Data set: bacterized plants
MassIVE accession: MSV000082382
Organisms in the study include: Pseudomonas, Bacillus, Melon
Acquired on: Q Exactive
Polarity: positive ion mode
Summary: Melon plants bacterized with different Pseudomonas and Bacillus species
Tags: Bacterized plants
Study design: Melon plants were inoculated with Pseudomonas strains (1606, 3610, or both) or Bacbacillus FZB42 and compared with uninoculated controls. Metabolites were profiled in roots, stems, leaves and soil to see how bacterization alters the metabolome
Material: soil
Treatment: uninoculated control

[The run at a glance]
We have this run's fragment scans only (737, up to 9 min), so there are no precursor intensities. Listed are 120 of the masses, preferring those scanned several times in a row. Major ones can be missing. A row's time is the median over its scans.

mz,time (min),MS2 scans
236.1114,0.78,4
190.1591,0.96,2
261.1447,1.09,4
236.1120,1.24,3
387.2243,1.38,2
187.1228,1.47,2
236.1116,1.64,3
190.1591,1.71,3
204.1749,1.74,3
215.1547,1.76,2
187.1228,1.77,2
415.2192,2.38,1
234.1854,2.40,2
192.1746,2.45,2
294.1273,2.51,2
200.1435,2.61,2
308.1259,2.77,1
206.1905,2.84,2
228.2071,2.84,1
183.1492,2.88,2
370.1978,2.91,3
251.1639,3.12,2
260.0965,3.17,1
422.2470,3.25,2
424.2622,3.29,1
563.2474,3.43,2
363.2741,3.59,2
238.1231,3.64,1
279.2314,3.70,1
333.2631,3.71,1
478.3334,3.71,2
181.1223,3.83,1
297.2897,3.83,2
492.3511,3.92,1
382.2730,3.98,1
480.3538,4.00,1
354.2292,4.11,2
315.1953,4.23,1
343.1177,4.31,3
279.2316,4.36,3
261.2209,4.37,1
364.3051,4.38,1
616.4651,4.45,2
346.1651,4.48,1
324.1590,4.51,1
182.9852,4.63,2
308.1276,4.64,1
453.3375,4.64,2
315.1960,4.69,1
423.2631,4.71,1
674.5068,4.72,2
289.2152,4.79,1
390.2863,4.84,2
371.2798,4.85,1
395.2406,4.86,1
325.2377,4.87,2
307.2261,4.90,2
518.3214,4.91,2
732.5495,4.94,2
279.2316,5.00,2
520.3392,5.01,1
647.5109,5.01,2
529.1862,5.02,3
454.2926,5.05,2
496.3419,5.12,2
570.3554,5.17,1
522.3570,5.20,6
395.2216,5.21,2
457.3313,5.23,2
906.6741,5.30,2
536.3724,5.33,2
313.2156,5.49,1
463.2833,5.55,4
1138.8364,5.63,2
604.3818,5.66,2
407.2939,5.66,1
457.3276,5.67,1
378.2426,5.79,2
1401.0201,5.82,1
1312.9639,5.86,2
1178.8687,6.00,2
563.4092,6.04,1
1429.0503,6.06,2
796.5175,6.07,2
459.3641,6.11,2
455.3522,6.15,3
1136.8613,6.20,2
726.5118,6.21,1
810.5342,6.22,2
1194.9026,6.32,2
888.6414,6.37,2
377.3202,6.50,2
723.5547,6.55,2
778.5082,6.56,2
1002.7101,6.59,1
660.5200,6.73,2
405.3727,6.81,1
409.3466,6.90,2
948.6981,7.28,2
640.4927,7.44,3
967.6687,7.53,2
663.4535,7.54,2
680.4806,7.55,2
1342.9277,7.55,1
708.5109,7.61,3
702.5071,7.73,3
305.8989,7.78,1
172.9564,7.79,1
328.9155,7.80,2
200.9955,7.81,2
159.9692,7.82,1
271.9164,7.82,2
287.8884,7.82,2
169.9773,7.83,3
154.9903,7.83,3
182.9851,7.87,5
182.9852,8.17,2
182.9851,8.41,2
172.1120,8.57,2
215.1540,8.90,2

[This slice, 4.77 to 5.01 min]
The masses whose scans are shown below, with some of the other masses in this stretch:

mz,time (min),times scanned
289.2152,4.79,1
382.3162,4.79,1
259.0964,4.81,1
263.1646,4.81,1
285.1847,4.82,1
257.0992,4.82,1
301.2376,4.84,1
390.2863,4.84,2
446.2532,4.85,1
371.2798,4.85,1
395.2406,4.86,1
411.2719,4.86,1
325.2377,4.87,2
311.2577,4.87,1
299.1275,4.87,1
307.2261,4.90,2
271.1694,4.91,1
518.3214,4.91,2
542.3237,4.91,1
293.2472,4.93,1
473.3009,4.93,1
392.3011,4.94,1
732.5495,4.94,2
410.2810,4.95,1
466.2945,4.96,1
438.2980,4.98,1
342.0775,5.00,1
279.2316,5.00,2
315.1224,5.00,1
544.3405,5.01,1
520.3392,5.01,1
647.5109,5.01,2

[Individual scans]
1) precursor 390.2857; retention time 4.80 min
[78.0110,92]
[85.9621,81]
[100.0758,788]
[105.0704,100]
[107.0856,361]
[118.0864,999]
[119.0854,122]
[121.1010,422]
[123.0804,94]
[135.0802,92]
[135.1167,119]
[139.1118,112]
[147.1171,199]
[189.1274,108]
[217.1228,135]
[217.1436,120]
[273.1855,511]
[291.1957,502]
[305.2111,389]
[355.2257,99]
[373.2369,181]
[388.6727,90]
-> Low-mass fragments fit 147.1171 C11H15+, 135.1167 C10H15+, 119.0854 C9H11+, 118.0864 C5H12NO2+, 107.0856 C8H11+, 105.0704 C8H9+. Candidate ion formulas, none certain: C20H40NO6+, score 0.49.

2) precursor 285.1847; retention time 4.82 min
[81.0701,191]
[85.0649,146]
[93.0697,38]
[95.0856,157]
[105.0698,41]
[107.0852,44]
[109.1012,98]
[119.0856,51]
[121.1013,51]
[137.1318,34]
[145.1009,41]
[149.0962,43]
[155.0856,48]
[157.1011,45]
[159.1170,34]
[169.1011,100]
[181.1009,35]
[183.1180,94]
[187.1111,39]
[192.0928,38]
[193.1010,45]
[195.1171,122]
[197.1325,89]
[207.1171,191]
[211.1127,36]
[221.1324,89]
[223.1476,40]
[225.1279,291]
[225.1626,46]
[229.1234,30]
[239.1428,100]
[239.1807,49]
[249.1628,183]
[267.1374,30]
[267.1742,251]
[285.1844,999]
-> The ion is C19H25O2+.
Peaks: m/z 285.1844 C19H25O2+ precursor | m/z 267.1742 C19H23O+ (H2O lost) | m/z 249.1628 C19H21+ (2 H2O lost) | m/z 239.1807 C18H23+ (CH2O2 lost) | m/z 239.1428 C17H19O+ (C2H6O lost) | m/z 229.1234 C15H17O2+ (C4H8 lost) | m/z 225.1626 C17H21+ (C2H4O2 lost) | m/z 225.1279 C16H17O+ (C3H8O lost) | m/z 223.1476 C17H19+ (C2H6O2 lost) | m/z 221.1324 C17H17+ | m/z 211.1127 C15H15O+ (C4H10O lost) | m/z 207.1171 C16H15+ | m/z 197.1325 C15H17+ (C4H8O2 lost) | m/z 195.1171 C15H15+ (C4H10O2 lost) | m/z 187.1111 C13H15O+ (C6H10O lost) | m/z 183.1180 C14H15+ (C5H10O2 lost) | m/z 181.1009 C14H13+ (C5H12O2 lost) | m/z 169.1011 C13H13+ (C6H12O2 lost) | m/z 159.1170 C12H15+ (C7H10O2 lost) | m/z 157.1011 C12H13+ (C7H12O2 lost) | m/z 155.0856 C12H11+ (C7H14O2 lost) | m/z 149.0962 C10H13O+ (C9H12O lost) | m/z 145.1009 C11H13+ (C8H12O2 lost) | m/z 137.1318 C10H17+ (C9H8O2 lost) | m/z 119.0856 C9H11+ (C10H14O2 lost) | m/z 109.1012 C8H13+ (C11H12O2 lost) | m/z 107.0852 C8H11+ (C11H14O2 lost) | m/z 105.0698 C8H9+ (C11H16O2 lost) | m/z 95.0856 C7H11+ (C12H14O2 lost) | m/z 93.0697 C7H9+ (C12H16O2 lost) | m/z 85.0649 C5H9O+ | m/z 81.0701 C6H9+
Candidates, with the chance of each: CC12C=CC(O)CC1=CC=C1C2CCC2(C)C(=O)CCC12 as [M+H]+, p=0.15 | CC12CCC3C(=CC=C4CC(O)CC(O)C43C)C1CCC2=O as [M+H-H2O]+, p=0.04 | formestane, CC12CCC3C(CCC4=C(O)C(=O)CCC43C)C1CCC2=O as [M+H-H2O]+, p=0.04 | something else, p=0.77

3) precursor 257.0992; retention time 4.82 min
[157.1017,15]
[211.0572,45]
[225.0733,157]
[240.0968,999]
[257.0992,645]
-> Ion C16H17OS+, likely [M+H]+ of C16H16OS; structure open.
Peaks: m/z 257.0992 C16H17OS+ precursor | m/z 240.0968 C16H16S+• | m/z 225.0733 C15H13S+ (CH4O lost) | m/z 211.0572 C14H11S+ (C2H6O lost)
Candidates for C16H16OS [M+H]+, with the chance of each: 3-ethyl-8-methyl-6H-benzo[c]thiochromene 5-oxide, CCc1ccc2c(c1)S(=O)Cc1cc(C)ccc1-2, p=0.04 | 2,9,9-trimethylthioxanthene 10-oxide, Cc1ccc2c(c1)C(C)(C)c1ccccc1S2=O, p=0.03 | CCc1ccc2c(c1)S(=O)c1cc(CC)ccc1-2 (in silico), p=0.03 | something else, p=0.90

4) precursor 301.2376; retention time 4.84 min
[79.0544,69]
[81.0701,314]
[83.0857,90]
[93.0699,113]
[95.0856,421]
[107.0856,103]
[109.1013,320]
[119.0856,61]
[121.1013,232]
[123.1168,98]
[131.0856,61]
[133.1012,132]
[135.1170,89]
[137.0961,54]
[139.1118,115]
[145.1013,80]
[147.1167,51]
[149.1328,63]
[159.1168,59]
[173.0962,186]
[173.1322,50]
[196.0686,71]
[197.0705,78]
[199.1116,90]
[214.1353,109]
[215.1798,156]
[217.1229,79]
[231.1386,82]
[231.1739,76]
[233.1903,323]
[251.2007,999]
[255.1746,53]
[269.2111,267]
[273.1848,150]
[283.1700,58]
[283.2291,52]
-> Ion C17H33O4+, likely [M+H]+ of C17H32O4; structure open.
Peaks: m/z 269.2111 C16H29O3+ (CH4O lost) | m/z 251.2007 C16H27O2+ | m/z 233.1903 C16H25O+ | m/z 231.1739 C16H23O+ | m/z 215.1798 C16H23+ | m/z 159.1168 C12H15+ | m/z 149.1328 C11H17+ | m/z 147.1167 C11H15+ | m/z 145.1013 C11H13+ | m/z 139.1118 C9H15O+ (C8H18O3 lost) | m/z 137.0961 C9H13O+ | m/z 135.1170 C10H15+ | m/z 133.1012 C10H13+ | m/z 131.0856 C10H11+ | m/z 123.1168 C9H15+ (C8H18O4 lost) | m/z 119.0856 C9H11+ | m/z 109.1013 C8H13+ (C9H20O4 lost) | m/z 107.0856 C8H11+ | m/z 95.0856 C7H11+ | m/z 93.0699 C7H9+ | m/z 83.0857 C6H11+ | m/z 81.0701 C6H9+ | m/z 79.0544 C6H7+
Candidates for C17H32O4 [M+H]+, with the chance of each: methyl 16-hydroxy-9-oxohexadecanoate, COC(=O)CCCCCCCC(=O)CCCCCCCO, p=0.32 | 16-methoxy-16-oxohexadecanoic acid, COC(=O)CCCCCCCCCCCCCCC(=O)O, p=0.03 | methyl 16-hydroxy-8-oxohexadecanoate, COC(=O)CCCCCCC(=O)CCCCCCCCO, p=0.03 | something else, p=0.62

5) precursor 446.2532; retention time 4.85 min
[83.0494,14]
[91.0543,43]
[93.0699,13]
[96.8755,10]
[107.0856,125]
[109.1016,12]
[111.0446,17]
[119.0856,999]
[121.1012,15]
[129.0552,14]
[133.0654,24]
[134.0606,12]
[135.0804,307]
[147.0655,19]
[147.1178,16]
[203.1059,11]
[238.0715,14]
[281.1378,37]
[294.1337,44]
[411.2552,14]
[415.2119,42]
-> Ion C25H36NO6+, likely [M+NH4]+ of C25H32O6; structure open.
Peaks: m/z 415.2119 C24H31O6+ (CH5N lost) | m/z 294.1337 C15H20NO5+ (C10H16O lost) | m/z 135.0804 C9H11O+ | m/z 119.0856 C9H11+ | m/z 107.0856 C8H11+ | m/z 91.0543 C7H7+
Candidates for C25H32O6 [M+NH4]+, with the chance of each: Cc1ccc(C2OC(C(O)CO)C3OC(c4ccc(C)c(C)c4)OC(C)C3O2)cc1C, p=0.13 | Cc1ccc(C2OC3COC(c4ccc(C(C)C)cc4)OC3C(C(O)CO)O2)cc1C, p=0.09 | Cc1ccc(C2OCC3OC(c4ccc(C(C)C)cc4)OC(C(O)CO)C3O2)cc1C, p=0.05 | something else, p=0.73

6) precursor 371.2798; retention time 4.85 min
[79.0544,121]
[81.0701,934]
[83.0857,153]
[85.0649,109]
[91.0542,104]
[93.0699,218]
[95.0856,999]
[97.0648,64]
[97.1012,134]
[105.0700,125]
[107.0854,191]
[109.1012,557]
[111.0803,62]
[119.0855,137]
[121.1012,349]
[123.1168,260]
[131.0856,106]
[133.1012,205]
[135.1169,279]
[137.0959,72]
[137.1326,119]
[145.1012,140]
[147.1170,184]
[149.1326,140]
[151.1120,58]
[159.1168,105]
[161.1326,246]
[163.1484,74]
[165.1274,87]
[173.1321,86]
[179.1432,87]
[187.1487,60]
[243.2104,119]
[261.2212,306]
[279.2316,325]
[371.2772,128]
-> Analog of MG 18:3; mass difference +18.0106, +H2O. 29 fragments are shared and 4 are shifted. Ion formula C21H39O5+. Most simply water added: a hydrated form, or a less dehydrated ion of the same compound, position undetermined. The link is tentative.
Peaks: m/z 371.2772 C21H39O5+ precursor | m/z 279.2316 C18H31O2+ (C3H8O3 lost) | m/z 261.2212 C18H29O+ | m/z 243.2104 C18H27+ | m/z 187.1487 C14H19+ | m/z 179.1432 C12H19O+ (C9H20O4 lost) | m/z 173.1321 C13H17+ | m/z 165.1274 C11H17O+ | m/z 163.1484 C12H19+ | m/z 161.1326 C12H17+ | m/z 159.1168 C12H15+ | m/z 151.1120 C10H15O+ | m/z 149.1326 C11H17+ | m/z 147.1170 C11H15+ | m/z 145.1012 C11H13+ | m/z 137.1326 C10H17+ | m/z 137.0959 C9H13O+ | m/z 135.1169 C10H15+ | m/z 133.1012 C10H13+ | m/z 131.0856 C10H11+ | m/z 123.1168 C9H15+ | m/z 119.0855 C9H11+ | m/z 111.0803 C7H11O+ | m/z 109.1012 C8H13+ | m/z 107.0854 C8H11+ | m/z 105.0700 C8H9+ | m/z 97.1012 C7H13+ | m/z 97.0648 C6H9O+ | m/z 95.0856 C7H11+ | m/z 93.0699 C7H9+ | m/z 91.0542 C7H7+ | m/z 85.0649 C5H9O+ | m/z 83.0857 C6H11+ | m/z 81.0701 C6H9+ | m/z 79.0544 C6H7+

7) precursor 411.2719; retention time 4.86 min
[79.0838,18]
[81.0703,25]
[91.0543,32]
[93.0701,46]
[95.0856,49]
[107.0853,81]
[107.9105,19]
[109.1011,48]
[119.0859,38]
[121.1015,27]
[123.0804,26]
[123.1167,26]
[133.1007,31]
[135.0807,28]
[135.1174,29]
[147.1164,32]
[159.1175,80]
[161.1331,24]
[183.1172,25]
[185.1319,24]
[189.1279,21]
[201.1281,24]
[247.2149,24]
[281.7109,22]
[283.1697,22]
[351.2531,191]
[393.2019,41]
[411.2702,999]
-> Low-mass fragments fit 161.1331 C12H17+, 159.1175 C12H15+, 147.1164 C11H15+, 135.1174 C10H15+, 133.1007 C10H13+, 123.1167 C9H15+, 119.0859 C9H11+, 109.1011 C8H13+, 107.0853 C8H11+, 95.0856 C7H11+, 93.0701 C7H9+, 91.0543 C7H7+, 81.0703 C6H9+. Often a marker: 91.0543 (benzyl or tropylium); isomers are possible. Candidate ion formulas, none certain: C23H39O6+, score 0.28.

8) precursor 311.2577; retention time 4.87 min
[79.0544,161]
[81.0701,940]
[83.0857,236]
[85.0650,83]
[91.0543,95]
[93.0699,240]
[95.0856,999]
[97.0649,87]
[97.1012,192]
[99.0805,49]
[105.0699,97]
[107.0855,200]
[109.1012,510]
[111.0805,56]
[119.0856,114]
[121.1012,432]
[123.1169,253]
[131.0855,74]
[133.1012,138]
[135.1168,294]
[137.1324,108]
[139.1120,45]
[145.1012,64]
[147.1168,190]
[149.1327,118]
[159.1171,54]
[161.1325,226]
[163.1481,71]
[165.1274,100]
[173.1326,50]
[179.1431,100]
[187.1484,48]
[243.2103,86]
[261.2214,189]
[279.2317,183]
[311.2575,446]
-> The ion is C19H35O3+.
Peaks: m/z 311.2575 C19H35O3+ precursor | m/z 279.2317 C18H31O2+ (CH4O lost) | m/z 261.2214 C18H29O+ | m/z 243.2103 C18H27+ | m/z 179.1431 C12H19O+ (C7H16O2 lost) | m/z 165.1274 C11H17O+ (C8H18O2 lost) | m/z 163.1481 C12H19+ (C7H16O3 lost) | m/z 161.1325 C12H17+ | m/z 159.1171 C12H15+ | m/z 149.1327 C11H17+ (C8H18O3 lost) | m/z 147.1168 C11H15+ | m/z 145.1012 C11H13+ | m/z 139.1120 C9H15O+ (C10H20O2 lost) | m/z 137.1324 C10H17+ (C9H18O3 lost) | m/z 135.1168 C10H15+ (C9H20O3 lost) | m/z 133.1012 C10H13+ | m/z 131.0855 C10H11+ | m/z 123.1169 C9H15+ (C10H20O3 lost) | m/z 119.0856 C9H11+ | m/z 111.0805 C7H11O+ | m/z 109.1012 C8H13+ | m/z 107.0855 C8H11+ | m/z 105.0699 C8H9+ | m/z 99.0805 C6H11O+ | m/z 97.1012 C7H13+ | m/z 97.0649 C6H9O+ | m/z 95.0856 C7H11+ | m/z 93.0699 C7H9+ | m/z 91.0543 C7H7+ | m/z 85.0650 C5H9O+ | m/z 83.0857 C6H11+ | m/z 81.0701 C6H9+ | m/z 79.0544 C6H7+

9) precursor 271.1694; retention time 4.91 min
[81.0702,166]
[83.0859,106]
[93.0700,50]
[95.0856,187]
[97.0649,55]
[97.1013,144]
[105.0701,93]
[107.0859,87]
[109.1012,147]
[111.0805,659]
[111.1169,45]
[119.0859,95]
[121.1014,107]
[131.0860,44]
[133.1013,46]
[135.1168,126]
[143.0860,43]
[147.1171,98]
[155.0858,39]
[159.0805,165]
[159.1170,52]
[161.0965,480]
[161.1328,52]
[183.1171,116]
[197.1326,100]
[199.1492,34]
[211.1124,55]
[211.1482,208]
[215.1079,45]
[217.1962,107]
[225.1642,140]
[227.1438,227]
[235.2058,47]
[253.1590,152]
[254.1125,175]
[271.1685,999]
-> The ion is C18H23O2+.
Peaks: m/z 271.1685 C18H23O2+ precursor | m/z 253.1590 C18H21O+ (H2O lost) | m/z 227.1438 C16H19O+ (C2H4O lost) | m/z 225.1642 C17H21+ (CH2O2 lost) | m/z 215.1079 C14H15O2+ (C4H8 lost) | m/z 211.1482 C16H19+ (C2H4O2 lost) | m/z 211.1124 C15H15O+ (C3H8O lost) | m/z 199.1492 C15H19+ (C3H4O2 lost) | m/z 197.1326 C15H17+ (C3H6O2 lost) | m/z 183.1171 C14H15+ (C4H8O2 lost) | m/z 161.1328 C12H17+ (C6H6O2 lost) | m/z 161.0965 C11H13O+ (C7H10O lost) | m/z 159.1170 C12H15+ (C6H8O2 lost) | m/z 159.0805 C11H11O+ (C7H12O lost) | m/z 155.0858 C12H11+ (C6H12O2 lost) | m/z 147.1171 C11H15+ (C7H8O2 lost) | m/z 143.0860 C11H11+ (C7H12O2 lost) | m/z 135.1168 C10H15+ (C8H8O2 lost) | m/z 133.1013 C10H13+ (C8H10O2 lost) | m/z 131.0860 C10H11+ (C8H12O2 lost) | m/z 119.0859 C9H11+ (C9H12O2 lost) | m/z 111.1169 C8H15+ (C10H8O2 lost) | m/z 111.0805 C7H11O+ (C11H12O lost) | m/z 109.1012 C8H13+ (C10H10O2 lost) | m/z 107.0859 C8H11+ (C10H12O2 lost) | m/z 105.0701 C8H9+ (C10H14O2 lost) | m/z 97.1013 C7H13+ (C11H10O2 lost) | m/z 97.0649 C6H9O+ (C12H14O lost) | m/z 95.0856 C7H11+ (C11H12O2 lost) | m/z 93.0700 C7H9+ (C11H14O2 lost) | m/z 83.0859 C6H11+ (C12H12O2 lost) | m/z 81.0702 C6H9+ (C12H14O2 lost)

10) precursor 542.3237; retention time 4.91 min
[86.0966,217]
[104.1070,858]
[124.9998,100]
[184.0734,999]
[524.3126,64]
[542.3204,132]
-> [M+H]+ of LPC 20:5, C28H48NO7P (rule-based lipid annotation).
Peaks: m/z 542.3204 C28H49NO7P+ precursor | m/z 524.3126 C28H47NO6P+ (H2O lost) | m/z 184.0734 C5H15NO4P+ | m/z 124.9998 C2H6O4P+ | m/z 104.1070 C5H14NO+ | m/z 86.0966 C5H12N+

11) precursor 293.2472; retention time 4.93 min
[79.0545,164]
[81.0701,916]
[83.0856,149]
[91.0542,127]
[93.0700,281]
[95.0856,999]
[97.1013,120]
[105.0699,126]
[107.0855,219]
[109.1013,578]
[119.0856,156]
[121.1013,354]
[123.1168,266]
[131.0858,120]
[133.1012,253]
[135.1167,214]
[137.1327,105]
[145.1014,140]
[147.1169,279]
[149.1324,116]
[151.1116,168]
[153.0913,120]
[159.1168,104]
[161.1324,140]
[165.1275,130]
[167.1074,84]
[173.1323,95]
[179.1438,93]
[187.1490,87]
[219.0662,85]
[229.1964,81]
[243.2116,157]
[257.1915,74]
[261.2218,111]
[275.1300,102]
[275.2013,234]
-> Ion C19H33O2+, likely [M+H]+ of C19H32O2; structure open. Class: Fatty Acyls.
Peaks: m/z 261.2218 C18H29O+ (CH4O lost) | m/z 243.2116 C18H27+ | m/z 229.1964 C17H25+ | m/z 179.1438 C12H19O+ (C7H14O lost) | m/z 167.1074 C10H15O2+ (C9H18 lost) | m/z 165.1275 C11H17O+ (C8H16O lost) | m/z 161.1324 C12H17+ (C7H16O2 lost) | m/z 159.1168 C12H15+ | m/z 153.0913 C9H13O2+ (C10H20 lost) | m/z 151.1116 C10H15O+ (C9H18O lost) | m/z 149.1324 C11H17+ (C8H16O2 lost) | m/z 147.1169 C11H15+ (C8H18O2 lost) | m/z 145.1014 C11H13+ | m/z 137.1327 C10H17+ (C9H16O2 lost) | m/z 135.1167 C10H15+ (C9H18O2 lost) | m/z 133.1012 C10H13+ (C9H20O2 lost) | m/z 131.0858 C10H11+ | m/z 123.1168 C9H15+ (C10H18O2 lost) | m/z 119.0856 C9H11+ (C10H22O2 lost) | m/z 109.1013 C8H13+ (C11H20O2 lost) | m/z 107.0855 C8H11+ (C11H22O2 lost) | m/z 105.0699 C8H9+ (C11H24O2 lost) | m/z 97.1013 C7H13+ (C12H20O2 lost) | m/z 95.0856 C7H11+ (C12H22O2 lost) | m/z 93.0700 C7H9+ | m/z 91.0542 C7H7+ | m/z 83.0856 C6H11+ | m/z 81.0701 C6H9+ | m/z 79.0545 C6H7+

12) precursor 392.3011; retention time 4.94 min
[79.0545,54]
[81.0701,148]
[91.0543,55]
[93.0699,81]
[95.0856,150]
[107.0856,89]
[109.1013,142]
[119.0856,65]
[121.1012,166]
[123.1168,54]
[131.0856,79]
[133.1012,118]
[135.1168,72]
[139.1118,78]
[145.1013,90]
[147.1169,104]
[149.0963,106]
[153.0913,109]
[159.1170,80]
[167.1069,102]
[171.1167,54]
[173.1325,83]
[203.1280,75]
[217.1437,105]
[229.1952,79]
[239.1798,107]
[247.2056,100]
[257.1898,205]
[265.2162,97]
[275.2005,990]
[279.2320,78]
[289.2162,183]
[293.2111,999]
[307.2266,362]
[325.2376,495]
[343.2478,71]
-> Ion C20H42NO6+, likely [M+NH4]+ of C20H38O6; structure open. Class: Fatty Acyls.
Peaks: m/z 343.2478 C19H35O5+ | m/z 325.2376 C19H33O4+ | m/z 307.2266 C19H31O3+ | m/z 293.2111 C18H29O3+ | m/z 289.2162 C19H29O2+ | m/z 279.2320 C18H31O2+ | m/z 275.2005 C18H27O2+ | m/z 265.2162 C17H29O2+ | m/z 247.2056 C17H27O+ | m/z 229.1952 C17H25+ | m/z 217.1437 C11H21O4+ (C9H21NO2 lost) | m/z 203.1280 C10H19O4+ (C10H23NO2 lost) | m/z 173.1325 C13H17+ | m/z 171.1167 C13H15+ | m/z 167.1069 C10H15O2+ | m/z 159.1170 C12H15+ | m/z 153.0913 C9H13O2+ | m/z 149.0963 C10H13O+ | m/z 147.1169 C11H15+ | m/z 145.1013 C11H13+ | m/z 139.1118 C9H15O+ | m/z 135.1168 C10H15+ | m/z 133.1012 C10H13+ | m/z 131.0856 C10H11+ | m/z 123.1168 C9H15+ | m/z 119.0856 C9H11+ | m/z 109.1013 C8H13+ | m/z 107.0856 C8H11+ | m/z 95.0856 C7H11+ | m/z 93.0699 C7H9+ | m/z 91.0543 C7H7+ | m/z 81.0701 C6H9+ | m/z 79.0545 C6H7+
Candidates for C20H38O6 [M+NH4]+, with the chance of each: Dimethyl (+/-)-phloionate, COC(=O)CCCCCCCC(O)C(O)CCCCCCCC(=O)OC, p=0.20 | something else, p=0.80

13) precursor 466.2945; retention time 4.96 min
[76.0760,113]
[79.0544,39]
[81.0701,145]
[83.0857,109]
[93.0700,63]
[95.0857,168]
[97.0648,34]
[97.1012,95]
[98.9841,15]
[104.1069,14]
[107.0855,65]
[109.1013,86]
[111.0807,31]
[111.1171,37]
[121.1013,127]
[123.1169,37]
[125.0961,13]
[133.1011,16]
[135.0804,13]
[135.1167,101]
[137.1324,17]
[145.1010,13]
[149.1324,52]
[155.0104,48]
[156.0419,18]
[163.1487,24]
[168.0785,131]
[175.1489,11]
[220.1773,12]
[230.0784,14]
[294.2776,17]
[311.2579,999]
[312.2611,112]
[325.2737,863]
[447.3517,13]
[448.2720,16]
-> LPE 17:1, C22H44NO7P, [M+H]+; lysophosphatidylethanolamine by its class-specific fragments. The chain is known only by its carbons and double bonds.
Peaks: m/z 325.2737 C20H37O3+ (C2H8NO4P lost) | m/z 311.2579 C19H35O3+ (C3H10NO4P lost) | m/z 168.0785 C5H15NO3P+ | m/z 155.0104 C3H8O5P+ | m/z 149.1324 C11H17+ | m/z 135.1167 C10H15+ | m/z 109.1013 C8H13+ | m/z 107.0855 C8H11+ | m/z 97.1012 C7H13+ | m/z 95.0857 C7H11+ | m/z 93.0700 C7H9+ | m/z 83.0857 C6H11+ | m/z 81.0701 C6H9+ | m/z 76.0760 C3H10NO+

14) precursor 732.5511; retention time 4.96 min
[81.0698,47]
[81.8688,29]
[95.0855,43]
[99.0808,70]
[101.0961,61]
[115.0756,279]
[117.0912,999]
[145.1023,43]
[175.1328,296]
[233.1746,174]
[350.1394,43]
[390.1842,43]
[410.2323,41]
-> Likely PPG (12), CC(O)COC(C)COC(C)COC(C)COC(C)COC(C)COC(C)COC(C)COC(C)COC(C)COC(C)COC(C)CO (C36H74O13, [M+NH4]+). Class: Organooxygen compounds.
Peaks: m/z 233.1746 C12H25O4+ | m/z 175.1328 C9H19O3+ | m/z 117.0912 C6H13O2+ | m/z 115.0756 C6H11O2+ | m/z 101.0961 C6H13O+ | m/z 99.0808 C6H11O+ | m/z 95.0855 C7H11+ | m/z 81.0698 C6H9+
Candidates for C36H74O13 [M+NH4]+, with the chance of each: PPG (12), CC(O)COC(C)COC(C)COC(C)COC(C)COC(C)COC(C)COC(C)COC(C)COC(C)COC(C)COC(C)CO, p=0.88 | something else, p=0.12

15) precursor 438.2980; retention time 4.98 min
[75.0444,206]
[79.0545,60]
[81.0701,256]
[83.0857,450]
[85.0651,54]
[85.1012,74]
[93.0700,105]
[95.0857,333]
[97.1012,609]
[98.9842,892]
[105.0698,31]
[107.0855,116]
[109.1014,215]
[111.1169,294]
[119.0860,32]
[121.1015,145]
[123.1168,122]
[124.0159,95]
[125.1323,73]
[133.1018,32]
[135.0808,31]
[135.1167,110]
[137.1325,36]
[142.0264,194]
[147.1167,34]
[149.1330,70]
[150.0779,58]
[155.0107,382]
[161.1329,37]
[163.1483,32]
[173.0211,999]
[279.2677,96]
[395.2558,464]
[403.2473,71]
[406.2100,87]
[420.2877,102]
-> Tentatively the lipid LPE O-16:1 (C21H44NO6P, [M+H]+).
Peaks: m/z 420.2877 C21H43NO5P+ (H2O lost) | m/z 395.2558 C19H40O6P+ (C2H5N lost) | m/z 279.2677 C19H35O+ | m/z 173.0211 C3H10O6P+ | m/z 155.0107 C3H8O5P+ | m/z 149.1330 C11H17+ | m/z 142.0264 C2H9NO4P+ | m/z 135.1167 C10H15+ | m/z 125.1323 C9H17+ | m/z 124.0159 C2H7NO3P+ | m/z 123.1168 C9H15+ | m/z 111.1169 C8H15+ | m/z 109.1014 C8H13+ | m/z 107.0855 C8H11+ | m/z 98.9842 H4O4P+ | m/z 97.1012 C7H13+ | m/z 95.0857 C7H11+ | m/z 93.0700 C7H9+ | m/z 85.1012 C6H13+ | m/z 85.0651 C5H9O+ | m/z 83.0857 C6H11+ | m/z 81.0701 C6H9+ | m/z 79.0545 C6H7+ | m/z 75.0444 C3H7O2+

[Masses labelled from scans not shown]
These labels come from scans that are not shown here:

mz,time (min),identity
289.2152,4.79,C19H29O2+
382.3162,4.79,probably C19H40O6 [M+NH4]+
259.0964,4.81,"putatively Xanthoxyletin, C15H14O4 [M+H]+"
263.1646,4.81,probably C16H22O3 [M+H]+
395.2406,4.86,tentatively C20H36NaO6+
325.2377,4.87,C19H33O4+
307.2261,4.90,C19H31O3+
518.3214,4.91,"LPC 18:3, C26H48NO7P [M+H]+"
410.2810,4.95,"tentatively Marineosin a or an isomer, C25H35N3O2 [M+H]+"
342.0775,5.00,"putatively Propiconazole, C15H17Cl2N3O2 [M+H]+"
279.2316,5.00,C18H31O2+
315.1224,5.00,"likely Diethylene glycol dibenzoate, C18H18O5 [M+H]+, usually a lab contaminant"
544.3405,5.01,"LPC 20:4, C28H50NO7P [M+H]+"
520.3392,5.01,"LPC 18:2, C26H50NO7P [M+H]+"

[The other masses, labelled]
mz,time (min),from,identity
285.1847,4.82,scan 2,C19H25O2+
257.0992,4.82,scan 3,probably C16H16OS [M+H]+
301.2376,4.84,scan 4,probably C17H32O4 [M+H]+
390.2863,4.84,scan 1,unknown
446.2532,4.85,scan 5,probably C25H32O6 [M+NH4]+
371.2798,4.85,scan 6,C21H39O5+
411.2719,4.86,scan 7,unknown
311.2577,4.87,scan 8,C19H35O3+
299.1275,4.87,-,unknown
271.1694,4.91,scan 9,C18H23O2+
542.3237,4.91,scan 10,"LPC 20:5, C28H48NO7P [M+H]+"
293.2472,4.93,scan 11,probably C19H32O2 [M+H]+
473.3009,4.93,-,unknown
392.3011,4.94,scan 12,probably C20H38O6 [M+NH4]+
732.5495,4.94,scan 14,"likely PPG (12), C36H74O13 [M+NH4]+, usually a lab contaminant"
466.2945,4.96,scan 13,"LPE 17:1, C22H44NO7P [M+H]+"
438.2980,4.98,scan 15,"tentatively LPE O-16:1, C21H44NO6P [M+H]+"
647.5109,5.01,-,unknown